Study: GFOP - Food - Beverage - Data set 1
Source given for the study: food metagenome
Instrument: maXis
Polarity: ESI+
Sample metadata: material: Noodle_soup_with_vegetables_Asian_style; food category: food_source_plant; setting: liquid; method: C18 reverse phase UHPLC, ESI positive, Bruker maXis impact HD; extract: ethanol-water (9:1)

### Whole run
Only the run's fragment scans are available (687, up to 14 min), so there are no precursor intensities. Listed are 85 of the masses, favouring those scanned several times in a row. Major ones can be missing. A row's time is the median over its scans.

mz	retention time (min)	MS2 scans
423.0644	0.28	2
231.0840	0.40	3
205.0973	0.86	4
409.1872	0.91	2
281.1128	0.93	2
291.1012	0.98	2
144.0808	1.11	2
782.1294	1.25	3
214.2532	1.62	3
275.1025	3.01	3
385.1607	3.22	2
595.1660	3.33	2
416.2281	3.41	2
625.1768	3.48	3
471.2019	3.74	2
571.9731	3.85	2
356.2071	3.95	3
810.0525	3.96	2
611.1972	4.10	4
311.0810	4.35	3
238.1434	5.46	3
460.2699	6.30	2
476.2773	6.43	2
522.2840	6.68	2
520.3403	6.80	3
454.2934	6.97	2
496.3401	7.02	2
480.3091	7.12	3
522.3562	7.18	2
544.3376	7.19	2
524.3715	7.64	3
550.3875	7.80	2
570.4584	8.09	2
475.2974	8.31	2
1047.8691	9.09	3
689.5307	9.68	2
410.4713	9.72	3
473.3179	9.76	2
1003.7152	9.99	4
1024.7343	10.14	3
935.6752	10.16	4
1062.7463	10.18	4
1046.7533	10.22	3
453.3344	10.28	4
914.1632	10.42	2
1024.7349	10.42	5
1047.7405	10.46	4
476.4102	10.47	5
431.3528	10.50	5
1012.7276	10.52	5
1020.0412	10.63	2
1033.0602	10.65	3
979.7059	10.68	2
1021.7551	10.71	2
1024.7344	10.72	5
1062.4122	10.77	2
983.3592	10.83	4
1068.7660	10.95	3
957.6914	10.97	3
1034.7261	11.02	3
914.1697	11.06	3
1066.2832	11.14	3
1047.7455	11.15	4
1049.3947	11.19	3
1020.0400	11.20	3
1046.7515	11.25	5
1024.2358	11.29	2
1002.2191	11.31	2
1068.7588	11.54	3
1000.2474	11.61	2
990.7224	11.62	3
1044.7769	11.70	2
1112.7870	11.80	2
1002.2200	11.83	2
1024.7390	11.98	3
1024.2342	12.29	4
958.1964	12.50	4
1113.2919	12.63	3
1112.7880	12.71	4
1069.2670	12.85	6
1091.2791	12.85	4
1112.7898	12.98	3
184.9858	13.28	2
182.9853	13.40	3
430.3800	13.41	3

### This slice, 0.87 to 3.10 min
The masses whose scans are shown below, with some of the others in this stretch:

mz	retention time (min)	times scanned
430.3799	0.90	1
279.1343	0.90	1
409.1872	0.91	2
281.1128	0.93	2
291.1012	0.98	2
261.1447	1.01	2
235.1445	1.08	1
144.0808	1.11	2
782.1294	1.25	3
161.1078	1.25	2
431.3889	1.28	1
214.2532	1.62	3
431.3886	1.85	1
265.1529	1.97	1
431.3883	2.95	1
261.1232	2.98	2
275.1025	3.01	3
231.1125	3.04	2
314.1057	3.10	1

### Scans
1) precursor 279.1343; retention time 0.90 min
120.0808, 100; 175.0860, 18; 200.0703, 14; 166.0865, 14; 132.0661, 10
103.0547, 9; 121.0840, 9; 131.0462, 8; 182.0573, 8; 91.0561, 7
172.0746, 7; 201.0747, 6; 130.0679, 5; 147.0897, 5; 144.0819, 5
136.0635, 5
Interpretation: Likely formula C14H18N2O4 ([M+H]+, ion C14H19N2O4+). Confidence 0.96.
Peak assignments: 103.0547: C8H7+; 120.0808: C8H10N+; 131.0462: C4H7N2O3+; 132.0661: C5H10NO3+; 144.0819: C10H10N+; 166.0865: C9H12NO2+; 200.0703: C12H10NO2+

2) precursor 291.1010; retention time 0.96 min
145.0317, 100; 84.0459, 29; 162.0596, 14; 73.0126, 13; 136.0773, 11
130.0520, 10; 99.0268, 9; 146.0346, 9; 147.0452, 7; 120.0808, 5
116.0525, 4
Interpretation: Likely Glutamyl-S-allylcysteine, C=CCSCC(NC(=O)CCC(N)C(=O)O)C(=O)O (C11H18N2O5S, [M+H]+). This scan alone may not settle the call. Confidence 0.76.
Peak assignments: 99.0268: C5H7S+; 116.0525: C5H10NS+; 120.0808: C8H10N+; 130.0520: C8H6N2+•; 145.0317: C6H9O2S+ (piece *C(CSCC=C)C(=O)O); 147.0452: C9H7O2+; 162.0596: C6H12NO2S+ (piece *NC(CSCC=C)C(=O)O)
Possible structures for C11H18N2O5S [M+H]+ (probability): Glutamyl-S-allylcysteine, C=CCSCC(NC(=O)CCC(N)C(=O)O)C(=O)O, p=76%; something else, p=24%

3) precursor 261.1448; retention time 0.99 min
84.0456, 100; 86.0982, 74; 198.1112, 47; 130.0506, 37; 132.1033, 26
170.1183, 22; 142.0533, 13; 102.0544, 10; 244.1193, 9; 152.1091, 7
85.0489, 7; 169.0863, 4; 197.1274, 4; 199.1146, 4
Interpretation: Ion formula C11H21N2O5+; adduct and structure open. This scan alone may not settle the call.

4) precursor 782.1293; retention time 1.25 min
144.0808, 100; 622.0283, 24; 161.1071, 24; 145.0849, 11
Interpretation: Low-mass fragments fit 161.1071 C10H13N2+, 144.0808 C10H10N+. No formula scored well. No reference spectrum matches.

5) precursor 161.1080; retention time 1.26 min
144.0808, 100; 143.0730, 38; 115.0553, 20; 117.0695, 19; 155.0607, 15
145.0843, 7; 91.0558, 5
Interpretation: Likely Tryptamine, NCCc1c[nH]c2ccccc12 (C10H12N2, [M+H]+). Confidence 0.83.
Peak assignments: 115.0553: C9H7+; 117.0695: C9H9+; 143.0730: C10H9N+•; 144.0808: C10H10N+
Possible structures for C10H12N2 [M+H]+ (probability): Tryptamine, NCCc1c[nH]c2ccccc12, p=83%; something else, p=17%

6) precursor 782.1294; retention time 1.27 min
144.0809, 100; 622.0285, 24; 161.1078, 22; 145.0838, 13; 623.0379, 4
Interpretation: Low-mass fragments fit 161.1078 C10H13N2+, 144.0809 C10H10N+. No formula scored well. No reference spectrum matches.

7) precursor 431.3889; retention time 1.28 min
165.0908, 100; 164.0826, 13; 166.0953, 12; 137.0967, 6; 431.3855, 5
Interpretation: [M+H]+ of C29H50O2: alpha-Tocopherol, Cc1c(C)c2c(c(C)c1O)CCC(C)(CCCC(C)CCCC(C)CCCC(C)C)O2, or an isomer much like it. Confidence 0.94.
Peak assignments: 137.0967: C9H13O+; 164.0826: C10H12O2+•; 165.0908: C10H13O2+; 431.3855: C29H51O2+ precursor

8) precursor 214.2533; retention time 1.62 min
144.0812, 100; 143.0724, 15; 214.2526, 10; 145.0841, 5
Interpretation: Ion formula C14H32N+; adduct and structure open. Much of the strong signal is not assigned to this ion.

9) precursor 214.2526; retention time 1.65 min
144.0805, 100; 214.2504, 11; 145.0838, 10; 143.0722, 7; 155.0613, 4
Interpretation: Ion formula C14H32N+; adduct and structure open. Much of the strong signal is not assigned to this ion.

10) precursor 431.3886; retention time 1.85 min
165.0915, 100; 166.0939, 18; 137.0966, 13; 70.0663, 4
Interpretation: [M+H]+ of C29H50O2: alpha-Tocopherol, Cc1c(C)c2c(c(C)c1O)CCC(C)(CCCC(C)CCCC(C)CCCC(C)C)O2, or an isomer much like it. Confidence 0.94.
Peak assignments: 137.0966: C9H13O+; 165.0915: C10H13O2+

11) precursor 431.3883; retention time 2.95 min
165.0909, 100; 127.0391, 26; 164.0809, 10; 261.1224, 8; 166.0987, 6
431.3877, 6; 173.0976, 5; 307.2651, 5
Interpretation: Likely formula C29H50O2 ([M+H]+, ion C29H51O2+). Confidence 0.95.
Peak assignments: 165.0909: C10H13O2+; 431.3877: C29H51O2+ precursor

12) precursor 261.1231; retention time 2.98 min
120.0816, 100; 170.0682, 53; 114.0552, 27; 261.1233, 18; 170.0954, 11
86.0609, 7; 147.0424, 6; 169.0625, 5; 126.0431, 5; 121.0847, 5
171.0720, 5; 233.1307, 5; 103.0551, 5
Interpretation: [M+H]+ of C14H16N2O3; best candidate, uncertain: cyclo(Phe-4-Hyp), O=C1C(Cc2ccccc2)N=C(O)C2CC(O)CN12. Confidence 0.69.
Peak assignments: 86.0609: C4H8NO+; 103.0551: C8H7+; 114.0552: C5H8NO2+; 120.0816: C8H10N+; 170.0682: C7H10N2O3+•; 261.1233: C14H17N2O3+ precursor
Possible structures for C14H16N2O3 [M+H]+ (probability): cyclo(Phe-4-Hyp), O=C1C(Cc2ccccc2)N=C(O)C2CC(O)CN12, p=69%; cyclo(-L-Phe-D-6-Hyp), O=C1C(Cc2ccccc2)N=C(O)C2(O)CCCN12, p=10%; something else, p=21%

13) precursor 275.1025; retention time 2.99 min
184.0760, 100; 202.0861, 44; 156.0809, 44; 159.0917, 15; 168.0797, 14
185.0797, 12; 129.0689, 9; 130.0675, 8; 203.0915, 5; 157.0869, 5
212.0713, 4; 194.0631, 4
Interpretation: Ranked ion formulas (unconfirmed): C14H15N2O4+ 0.98. If right, neutral C14H14N2O4, [M+H]+. Assuming C14H15N2O4+: fragment formulas: 212.0713 C13H10NO2+, 202.0861 C12H12NO2+, 184.0760 C12H10NO+, 159.0917 C10H11N2+, 156.0809 C11H10N+. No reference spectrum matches.

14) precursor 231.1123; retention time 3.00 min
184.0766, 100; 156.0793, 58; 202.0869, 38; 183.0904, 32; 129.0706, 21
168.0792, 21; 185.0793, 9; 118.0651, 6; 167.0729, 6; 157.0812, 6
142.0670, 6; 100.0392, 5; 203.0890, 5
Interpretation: Low-mass fragments fit 129.0706 C10H9+, 118.0651 C8H8N+, 100.0392 C4H6NO2+. No formula scored well. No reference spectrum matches.

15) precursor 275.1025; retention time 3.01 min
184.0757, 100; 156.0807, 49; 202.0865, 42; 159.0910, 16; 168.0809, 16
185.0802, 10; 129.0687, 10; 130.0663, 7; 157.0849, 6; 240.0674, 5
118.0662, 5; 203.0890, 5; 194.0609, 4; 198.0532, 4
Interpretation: Ranked ion formulas (unconfirmed): C14H15N2O4+ 0.76. If right, neutral C14H14N2O4, [M+H]+. Assuming C14H15N2O4+: assigned ions: 202.0865 C12H12NO2+, 194.0609 C13H8NO+, 184.0757 C12H10NO+, 168.0809 C12H10N+, 156.0807 C11H10N+, 130.0663 C9H8N+, 118.0662 C8H8N+. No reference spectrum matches.

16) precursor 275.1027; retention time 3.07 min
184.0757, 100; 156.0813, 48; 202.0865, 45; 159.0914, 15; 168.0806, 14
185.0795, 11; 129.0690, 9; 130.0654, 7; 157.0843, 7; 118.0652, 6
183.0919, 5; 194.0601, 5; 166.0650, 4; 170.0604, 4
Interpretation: C14H15N2O4+ fits the precursor's mass; [M+H]+ of C14H14N2O4. Structure not assigned.
Peak assignments: 118.0652: C8H8N+; 130.0654: C9H8N+; 156.0813: C11H10N+; 159.0914: C10H11N2+; 166.0650: C12H8N+; 168.0806: C12H10N+; 170.0604: C11H8NO+; 183.0919: C12H11N2+; 184.0757: C12H10NO+; 194.0601: C13H8NO+; 202.0865: C12H12NO2+

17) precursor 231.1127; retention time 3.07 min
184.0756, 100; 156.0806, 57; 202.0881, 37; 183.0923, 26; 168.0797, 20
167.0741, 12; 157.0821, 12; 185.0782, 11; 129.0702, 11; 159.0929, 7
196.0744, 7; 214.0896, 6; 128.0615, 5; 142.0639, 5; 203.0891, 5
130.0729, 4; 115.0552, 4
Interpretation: Mass differences fit C2H5NO2 to 156.0806. Low-mass fragments fit 156.0806 C11H10N+, 129.0702 C10H9+. No formula scored well. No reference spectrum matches.

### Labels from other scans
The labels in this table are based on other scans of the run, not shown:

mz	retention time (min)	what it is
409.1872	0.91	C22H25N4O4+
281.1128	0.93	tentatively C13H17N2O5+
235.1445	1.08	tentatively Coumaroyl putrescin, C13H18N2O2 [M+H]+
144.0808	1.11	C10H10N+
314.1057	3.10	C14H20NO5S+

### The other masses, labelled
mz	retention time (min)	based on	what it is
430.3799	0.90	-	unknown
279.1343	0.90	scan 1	probably C14H18N2O4 [M+H]+
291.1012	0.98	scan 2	likely Glutamyl-S-allylcysteine, C11H18N2O5S [M+H]+
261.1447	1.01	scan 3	probably C11H21N2O5+
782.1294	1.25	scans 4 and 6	unknown
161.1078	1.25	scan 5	likely Tryptamine, C10H12N2 [M+H]+
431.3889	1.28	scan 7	alpha-Tocopherol or an isomer, C29H50O2 [M+H]+
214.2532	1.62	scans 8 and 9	probably C14H32N+ (the spectrum may be mixed)
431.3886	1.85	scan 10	alpha-Tocopherol or an isomer, C29H50O2 [M+H]+
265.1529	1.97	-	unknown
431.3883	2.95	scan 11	probably C29H50O2 [M+H]+
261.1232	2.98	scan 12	tentatively cyclo(Phe-4-Hyp), C14H16N2O3 [M+H]+
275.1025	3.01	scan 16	probably C14H14N2O4 [M+H]+
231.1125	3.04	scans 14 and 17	unknown